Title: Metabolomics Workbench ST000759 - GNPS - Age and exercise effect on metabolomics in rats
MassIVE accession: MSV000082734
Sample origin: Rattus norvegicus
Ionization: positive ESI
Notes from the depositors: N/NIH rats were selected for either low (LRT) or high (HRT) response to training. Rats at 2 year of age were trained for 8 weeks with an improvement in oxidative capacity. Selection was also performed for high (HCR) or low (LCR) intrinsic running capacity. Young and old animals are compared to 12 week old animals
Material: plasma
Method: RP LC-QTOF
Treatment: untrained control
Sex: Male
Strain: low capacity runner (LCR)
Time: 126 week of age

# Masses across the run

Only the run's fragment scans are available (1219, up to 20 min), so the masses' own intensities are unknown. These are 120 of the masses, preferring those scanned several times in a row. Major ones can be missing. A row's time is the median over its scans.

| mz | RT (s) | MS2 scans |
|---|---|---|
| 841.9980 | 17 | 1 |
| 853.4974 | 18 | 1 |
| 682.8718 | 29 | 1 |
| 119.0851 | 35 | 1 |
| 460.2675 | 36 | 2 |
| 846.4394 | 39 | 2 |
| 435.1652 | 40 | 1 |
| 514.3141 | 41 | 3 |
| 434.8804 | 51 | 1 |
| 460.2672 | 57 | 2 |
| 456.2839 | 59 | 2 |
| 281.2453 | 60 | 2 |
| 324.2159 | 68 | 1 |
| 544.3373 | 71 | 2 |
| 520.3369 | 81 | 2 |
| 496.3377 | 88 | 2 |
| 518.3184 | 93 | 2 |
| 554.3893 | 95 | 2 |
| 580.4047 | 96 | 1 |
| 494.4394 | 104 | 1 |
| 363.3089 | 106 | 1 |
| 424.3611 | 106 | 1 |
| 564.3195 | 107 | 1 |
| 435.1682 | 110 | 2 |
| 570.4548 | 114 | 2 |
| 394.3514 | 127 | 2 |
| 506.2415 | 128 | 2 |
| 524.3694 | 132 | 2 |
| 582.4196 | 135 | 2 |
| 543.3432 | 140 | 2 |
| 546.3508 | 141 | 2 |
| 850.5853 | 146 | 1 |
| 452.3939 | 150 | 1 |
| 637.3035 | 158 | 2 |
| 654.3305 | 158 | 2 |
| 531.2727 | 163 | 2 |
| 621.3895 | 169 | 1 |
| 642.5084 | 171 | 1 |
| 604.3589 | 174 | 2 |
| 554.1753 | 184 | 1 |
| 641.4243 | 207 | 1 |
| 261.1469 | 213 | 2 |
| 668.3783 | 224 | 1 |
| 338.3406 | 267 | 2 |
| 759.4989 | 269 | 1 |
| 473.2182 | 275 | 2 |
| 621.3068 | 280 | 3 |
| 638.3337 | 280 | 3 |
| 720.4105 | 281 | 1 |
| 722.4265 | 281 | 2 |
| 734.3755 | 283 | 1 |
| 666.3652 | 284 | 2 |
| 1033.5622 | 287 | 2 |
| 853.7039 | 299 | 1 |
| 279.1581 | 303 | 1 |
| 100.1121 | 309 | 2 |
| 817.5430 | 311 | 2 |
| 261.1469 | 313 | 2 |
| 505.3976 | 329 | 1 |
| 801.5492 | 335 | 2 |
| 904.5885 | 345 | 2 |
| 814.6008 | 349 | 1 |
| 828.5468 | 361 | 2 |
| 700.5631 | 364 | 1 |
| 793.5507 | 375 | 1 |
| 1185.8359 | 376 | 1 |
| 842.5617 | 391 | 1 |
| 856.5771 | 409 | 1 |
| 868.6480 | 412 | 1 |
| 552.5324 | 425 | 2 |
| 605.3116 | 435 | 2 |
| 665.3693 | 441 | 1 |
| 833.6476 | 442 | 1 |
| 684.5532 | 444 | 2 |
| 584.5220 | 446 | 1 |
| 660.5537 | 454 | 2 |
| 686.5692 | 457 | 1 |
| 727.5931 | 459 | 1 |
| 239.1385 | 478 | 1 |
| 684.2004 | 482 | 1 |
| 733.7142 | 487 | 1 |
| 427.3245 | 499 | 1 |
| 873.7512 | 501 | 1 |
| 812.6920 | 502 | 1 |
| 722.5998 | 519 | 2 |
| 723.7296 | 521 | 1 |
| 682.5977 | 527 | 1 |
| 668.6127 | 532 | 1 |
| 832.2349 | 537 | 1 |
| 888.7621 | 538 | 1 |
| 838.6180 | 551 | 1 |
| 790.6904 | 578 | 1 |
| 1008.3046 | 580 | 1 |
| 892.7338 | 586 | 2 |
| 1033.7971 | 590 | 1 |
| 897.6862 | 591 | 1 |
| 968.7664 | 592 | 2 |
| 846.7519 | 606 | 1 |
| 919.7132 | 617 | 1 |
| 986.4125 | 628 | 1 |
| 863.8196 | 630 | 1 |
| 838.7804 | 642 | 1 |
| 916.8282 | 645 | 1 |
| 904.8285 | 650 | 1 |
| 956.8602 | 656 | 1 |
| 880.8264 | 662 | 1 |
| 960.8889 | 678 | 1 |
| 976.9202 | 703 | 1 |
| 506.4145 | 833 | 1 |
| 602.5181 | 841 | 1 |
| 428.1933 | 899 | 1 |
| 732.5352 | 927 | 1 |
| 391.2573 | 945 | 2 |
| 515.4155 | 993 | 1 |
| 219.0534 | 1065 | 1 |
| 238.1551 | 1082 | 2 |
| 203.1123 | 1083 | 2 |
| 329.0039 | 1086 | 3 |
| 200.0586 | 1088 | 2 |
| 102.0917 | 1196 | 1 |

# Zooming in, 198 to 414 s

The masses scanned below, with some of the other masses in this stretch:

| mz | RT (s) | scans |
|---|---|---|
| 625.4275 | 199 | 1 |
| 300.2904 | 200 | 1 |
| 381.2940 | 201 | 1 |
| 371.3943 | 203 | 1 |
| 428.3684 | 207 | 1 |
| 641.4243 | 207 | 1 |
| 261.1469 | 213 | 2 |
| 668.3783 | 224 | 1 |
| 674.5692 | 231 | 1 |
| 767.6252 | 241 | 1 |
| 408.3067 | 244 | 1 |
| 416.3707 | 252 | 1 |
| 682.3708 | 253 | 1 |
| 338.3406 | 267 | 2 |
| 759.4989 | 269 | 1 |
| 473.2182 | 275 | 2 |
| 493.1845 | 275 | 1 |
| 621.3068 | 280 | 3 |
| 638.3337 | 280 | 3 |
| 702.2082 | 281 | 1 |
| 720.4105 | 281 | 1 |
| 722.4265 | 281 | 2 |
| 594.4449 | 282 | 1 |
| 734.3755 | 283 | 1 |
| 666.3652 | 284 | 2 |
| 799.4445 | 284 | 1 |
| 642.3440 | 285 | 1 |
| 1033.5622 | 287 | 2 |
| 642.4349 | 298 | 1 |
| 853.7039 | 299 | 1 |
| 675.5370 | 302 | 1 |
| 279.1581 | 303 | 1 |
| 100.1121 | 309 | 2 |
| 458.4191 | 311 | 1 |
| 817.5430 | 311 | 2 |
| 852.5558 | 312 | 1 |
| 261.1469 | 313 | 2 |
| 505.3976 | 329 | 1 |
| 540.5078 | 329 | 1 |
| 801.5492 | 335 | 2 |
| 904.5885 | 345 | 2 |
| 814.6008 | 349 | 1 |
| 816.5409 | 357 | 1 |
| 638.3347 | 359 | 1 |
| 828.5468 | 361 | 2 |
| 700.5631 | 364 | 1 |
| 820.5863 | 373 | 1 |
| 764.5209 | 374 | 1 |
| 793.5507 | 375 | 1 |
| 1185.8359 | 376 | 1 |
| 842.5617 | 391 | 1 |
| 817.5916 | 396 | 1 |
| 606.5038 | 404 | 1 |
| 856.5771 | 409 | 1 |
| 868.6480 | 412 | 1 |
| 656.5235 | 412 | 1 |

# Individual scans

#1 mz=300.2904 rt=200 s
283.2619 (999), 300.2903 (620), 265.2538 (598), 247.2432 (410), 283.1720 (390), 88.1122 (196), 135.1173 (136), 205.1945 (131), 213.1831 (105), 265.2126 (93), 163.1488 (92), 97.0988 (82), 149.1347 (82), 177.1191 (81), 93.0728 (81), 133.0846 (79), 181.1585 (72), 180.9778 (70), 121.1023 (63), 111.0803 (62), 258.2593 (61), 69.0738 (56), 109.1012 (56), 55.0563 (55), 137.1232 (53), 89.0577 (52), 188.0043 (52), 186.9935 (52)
A weak lead: FA 18:1, C18H34O2, [M+NH4]+. Confidence 0.51.
Peak assignments: 300.2903 = C18H38NO2+ precursor; 283.2619 = C18H35O2+ loss of NH3; 265.2538 = C18H33O+ loss of H2O + NH3; 247.2432 = C18H31+ loss of 2 H2O + NH3; 205.1945 = C15H25+; 163.1488 = C12H19+; 135.1173 = C10H15+; 111.0803 = C7H11O+; 109.1012 = C8H13+

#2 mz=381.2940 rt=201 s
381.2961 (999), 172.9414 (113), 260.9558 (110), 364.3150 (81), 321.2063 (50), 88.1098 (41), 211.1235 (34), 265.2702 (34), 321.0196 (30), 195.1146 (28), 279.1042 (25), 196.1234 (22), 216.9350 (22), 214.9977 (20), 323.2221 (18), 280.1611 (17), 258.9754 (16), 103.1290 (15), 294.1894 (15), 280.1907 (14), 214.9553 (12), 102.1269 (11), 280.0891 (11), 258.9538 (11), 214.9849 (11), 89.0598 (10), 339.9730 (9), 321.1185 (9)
Low-mass fragments fit 102.1269 C6H16N+, 89.0598 C4H9O2+.

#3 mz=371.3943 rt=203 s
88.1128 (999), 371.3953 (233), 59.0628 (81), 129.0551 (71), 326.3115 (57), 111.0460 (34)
Low-mass fragments fit 129.0551 C6H9O3+, 88.1128 C5H14N+.

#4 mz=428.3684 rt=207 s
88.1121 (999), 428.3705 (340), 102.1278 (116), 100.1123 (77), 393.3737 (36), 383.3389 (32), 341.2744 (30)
Tentative composition C25H50NO4+. Confidence 0.64.
Peak assignments: 428.3705 = C25H50NO4+ precursor; 102.1278 = C6H16N+; 100.1123 = C6H14N+; 88.1121 = C5H14N+

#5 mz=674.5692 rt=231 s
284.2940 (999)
Tentative formulas, best first: C42H76NO5+ 0.55.

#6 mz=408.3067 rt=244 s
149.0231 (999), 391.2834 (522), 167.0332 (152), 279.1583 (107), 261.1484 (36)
Ion C24H42NO4+, likely [M+NH4]+ of C24H38O4; structure open. Confidence 0.87.
Peak assignments: 391.2834 = C24H39O4+ loss of NH3; 279.1583 = C16H23O4+; 167.0332 = C8H7O4+; 149.0231 = C8H5O3+

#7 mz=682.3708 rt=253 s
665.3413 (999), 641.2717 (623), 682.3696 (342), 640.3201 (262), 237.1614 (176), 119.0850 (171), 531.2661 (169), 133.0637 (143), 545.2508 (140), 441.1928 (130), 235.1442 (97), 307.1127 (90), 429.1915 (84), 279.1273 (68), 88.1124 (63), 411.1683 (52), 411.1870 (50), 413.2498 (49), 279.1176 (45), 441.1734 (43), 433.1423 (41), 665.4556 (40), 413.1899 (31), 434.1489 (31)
Low-mass fragments fit 119.0850 C9H11+, 88.1124 C5H14N+.

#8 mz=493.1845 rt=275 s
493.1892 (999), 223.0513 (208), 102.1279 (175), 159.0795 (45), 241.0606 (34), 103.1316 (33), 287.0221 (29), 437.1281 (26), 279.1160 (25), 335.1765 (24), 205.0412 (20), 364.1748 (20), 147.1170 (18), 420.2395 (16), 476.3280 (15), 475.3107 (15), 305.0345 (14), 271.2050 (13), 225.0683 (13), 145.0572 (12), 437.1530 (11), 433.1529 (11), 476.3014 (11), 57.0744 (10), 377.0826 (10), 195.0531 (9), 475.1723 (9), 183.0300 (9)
Ion C25H35O6P2+, likely [M+H]+ of C25H34O6P2; structure open. Confidence 0.81. Likely class: Benzene and substituted derivatives.
Ranked candidates for C25H34O6P2 [M+H]+: CC(C)(C)c1ccccc1OP1OCC2(CO1)COP(Oc1ccccc1C(C)(C)C)OC2: 23%; CC(C)(C)c1ccc(OP2OCC3(COP(Oc4ccccc4)OC3)CO2)c(C(C)(C)C)c1 (in silico): 13%; not listed: 64%
Peak assignments: 493.1892 = C25H35O6P2+ precursor; 437.1281 = C21H27O6P2+ loss of C4H8; 305.0345 = C11H15O6P2+; 287.0221 = C11H13O5P2+; 271.2050 = C19H27O+; 225.0683 = C11H14O3P+; 223.0513 = C11H12O3P+; 159.0795 = C11H11O+; 147.1170 = C11H15+

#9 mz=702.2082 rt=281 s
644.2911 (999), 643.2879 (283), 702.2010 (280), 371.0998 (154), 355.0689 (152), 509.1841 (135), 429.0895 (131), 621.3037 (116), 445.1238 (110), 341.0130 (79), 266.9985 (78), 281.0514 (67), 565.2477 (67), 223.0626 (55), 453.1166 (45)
Likely siloxane background ion. A better scan would help confirm this. Confidence 0.93.

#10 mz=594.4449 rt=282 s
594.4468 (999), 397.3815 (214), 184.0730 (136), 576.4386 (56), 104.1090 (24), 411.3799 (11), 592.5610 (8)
Probably PC O-23:0, C31H64NO7P, as [M+H]+. Confidence 0.82.
Peak assignments: 594.4468 = C31H65NO7P+ precursor; 576.4386 = C31H63NO6P+ loss of H2O; 397.3815 = C29H49+; 184.0730 = C5H15NO4P+

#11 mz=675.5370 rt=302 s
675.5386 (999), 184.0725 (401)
Ion C37H76N2O6P+, likely [M+H]+ of C37H75N2O6P; structure open. Confidence 0.98. Likely class: Sphingolipids.
Peak assignments: 675.5386 = C37H76N2O6P+ precursor; 184.0725 = C5H15NO4P+

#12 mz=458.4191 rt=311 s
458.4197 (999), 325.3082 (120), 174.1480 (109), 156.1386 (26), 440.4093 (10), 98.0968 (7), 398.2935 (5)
Ion C27H56NO4+, likely [M+H]+ of C27H55NO4; structure open. Confidence 0.94. Likely class: Fatty Acyls.
Ranked candidates for C27H55NO4 [M+H]+: CCCCCCCCCCCCCCCCCC(=O)OC(C)CN(CC(C)O)CC(C)O (in silico): 10%; not listed: 90%
Peak assignments: 458.4197 = C27H56NO4+ precursor; 440.4093 = C27H54NO3+ loss of H2O; 325.3082 = C21H41O2+; 174.1480 = C9H20NO2+; 156.1386 = C9H18NO+; 98.0968 = C6H12N+

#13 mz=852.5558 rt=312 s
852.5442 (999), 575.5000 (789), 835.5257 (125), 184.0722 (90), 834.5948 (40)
Ion C43H83NO13P+, likely [M+NH4]+ of C43H79O13P; structure open. Confidence 0.97. Likely class: Glycerophospholipids.
Peak assignments: 575.5000 = C37H67O4+; 184.0722 = C5H15NO4P+

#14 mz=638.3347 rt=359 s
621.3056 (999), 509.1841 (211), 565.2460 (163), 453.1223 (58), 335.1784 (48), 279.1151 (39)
Tentative composition C33H54NO7P2+.

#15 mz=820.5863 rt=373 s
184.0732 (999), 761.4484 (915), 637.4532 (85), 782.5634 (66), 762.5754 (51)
Tentative composition C47H83NO8P+.
Peak assignments: 762.5754 = C45H81NO6P+ loss of C2H2O2; 184.0732 = C5H15NO4P+

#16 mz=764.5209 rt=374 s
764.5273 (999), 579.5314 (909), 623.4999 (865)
Level 3: PE 38:6 | C43H74NO8P | [M+H]+.
Peak assignments: 764.5273 = C43H75NO8P+ precursor; 579.5314 = C37H71O4+

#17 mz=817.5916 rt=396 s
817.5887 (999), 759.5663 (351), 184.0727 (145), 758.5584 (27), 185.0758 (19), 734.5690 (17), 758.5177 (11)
Probably PC O-40:8, C48H82NO7P, as [M+H]+. What was isolated is the M+1 isotope of that ion. Confidence 0.72.

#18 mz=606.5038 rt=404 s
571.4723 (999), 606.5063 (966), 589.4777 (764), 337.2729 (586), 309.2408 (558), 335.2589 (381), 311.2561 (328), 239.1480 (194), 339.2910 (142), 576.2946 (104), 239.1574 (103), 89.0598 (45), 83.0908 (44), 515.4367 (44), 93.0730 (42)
Level 3: DG 34:4 | C37H64O5 | [M+NH4]+.
Peak assignments: 606.5063 = C37H68NO5+ precursor; 571.4723 = C37H63O4+ loss of H2O + NH3; 339.2910 = C21H39O3+; 337.2729 = C21H37O3+; 335.2589 = C21H35O3+; 311.2561 = C19H35O3+; 309.2408 = C19H33O3+

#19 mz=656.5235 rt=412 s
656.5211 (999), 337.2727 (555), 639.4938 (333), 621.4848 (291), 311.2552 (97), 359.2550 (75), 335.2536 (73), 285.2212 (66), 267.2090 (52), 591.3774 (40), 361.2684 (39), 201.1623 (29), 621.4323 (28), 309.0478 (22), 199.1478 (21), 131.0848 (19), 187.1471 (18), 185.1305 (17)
Level 4: C39H71NO5 | [M+Na]+.
Peak assignments: 656.5211 = C39H71NNaO5+ precursor; 639.4938 = C39H68NaO5+ loss of NH3; 359.2550 = C21H36NaO3+; 335.2536 = C19H36NaO3+; 311.2552 = C17H36NaO3+; 285.2212 = C20H29O+

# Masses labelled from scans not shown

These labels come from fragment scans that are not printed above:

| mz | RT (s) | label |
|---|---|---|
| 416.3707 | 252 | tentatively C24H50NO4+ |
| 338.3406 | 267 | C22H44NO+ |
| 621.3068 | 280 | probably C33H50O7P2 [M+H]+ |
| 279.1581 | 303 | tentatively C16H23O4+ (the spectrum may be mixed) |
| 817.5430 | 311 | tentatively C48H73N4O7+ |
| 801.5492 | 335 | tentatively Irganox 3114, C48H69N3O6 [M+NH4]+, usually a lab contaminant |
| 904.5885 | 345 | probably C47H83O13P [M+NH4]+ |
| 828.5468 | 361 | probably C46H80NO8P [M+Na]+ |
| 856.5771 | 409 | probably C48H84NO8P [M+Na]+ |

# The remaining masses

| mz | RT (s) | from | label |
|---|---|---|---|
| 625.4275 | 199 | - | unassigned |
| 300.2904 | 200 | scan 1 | tentatively FA 18:1, C18H34O2 [M+NH4]+ |
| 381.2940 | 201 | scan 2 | unassigned |
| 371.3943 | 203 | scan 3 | unassigned |
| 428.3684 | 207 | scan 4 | tentatively C25H50NO4+ |
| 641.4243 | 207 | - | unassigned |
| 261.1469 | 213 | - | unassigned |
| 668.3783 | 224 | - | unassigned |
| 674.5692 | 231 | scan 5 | unassigned |
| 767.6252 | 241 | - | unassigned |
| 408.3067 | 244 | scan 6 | probably C24H38O4 [M+NH4]+ |
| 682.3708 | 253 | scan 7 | unassigned |
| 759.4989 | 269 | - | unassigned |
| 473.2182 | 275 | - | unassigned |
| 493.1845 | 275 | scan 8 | probably C25H34O6P2 [M+H]+ |
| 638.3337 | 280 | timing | probably [M+NH4]+ of the molecule that gives 621.3068 (C33H50O7P2) |
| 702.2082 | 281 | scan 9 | probably a siloxane background ion |
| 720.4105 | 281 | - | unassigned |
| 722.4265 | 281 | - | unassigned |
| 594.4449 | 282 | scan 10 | likely PC O-23:0, C31H64NO7P [M+H]+ |
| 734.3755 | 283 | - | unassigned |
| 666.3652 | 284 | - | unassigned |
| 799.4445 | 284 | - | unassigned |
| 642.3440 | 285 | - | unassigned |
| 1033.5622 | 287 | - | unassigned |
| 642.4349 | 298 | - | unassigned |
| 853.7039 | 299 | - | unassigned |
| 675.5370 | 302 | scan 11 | probably C37H75N2O6P [M+H]+ |
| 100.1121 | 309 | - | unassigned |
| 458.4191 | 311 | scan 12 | probably C27H55NO4 [M+H]+ |
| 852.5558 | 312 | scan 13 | probably C43H79O13P [M+NH4]+ |
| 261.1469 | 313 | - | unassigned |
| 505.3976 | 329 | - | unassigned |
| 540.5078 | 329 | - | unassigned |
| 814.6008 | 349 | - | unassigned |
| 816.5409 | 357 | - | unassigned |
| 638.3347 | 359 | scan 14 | tentatively C33H54NO7P2+ |
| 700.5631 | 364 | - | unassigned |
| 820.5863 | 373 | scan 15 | tentatively C47H83NO8P+ |
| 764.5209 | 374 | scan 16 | PE 38:6, C43H74NO8P [M+H]+ |
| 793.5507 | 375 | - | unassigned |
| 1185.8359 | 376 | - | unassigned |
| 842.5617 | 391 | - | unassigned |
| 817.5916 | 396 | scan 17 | perhaps an isotope peak of C48H83NO7P+ |
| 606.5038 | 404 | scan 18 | DG 34:4, C37H64O5 [M+NH4]+ |
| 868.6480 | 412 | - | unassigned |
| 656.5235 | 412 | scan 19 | probably C39H71NO5 [M+Na]+ |

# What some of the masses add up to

- At 280 s, 2 masses probably come from one molecule, C33H50O7P2: 621.3068 [M+H]+ and 638.3337 [M+NH4]+.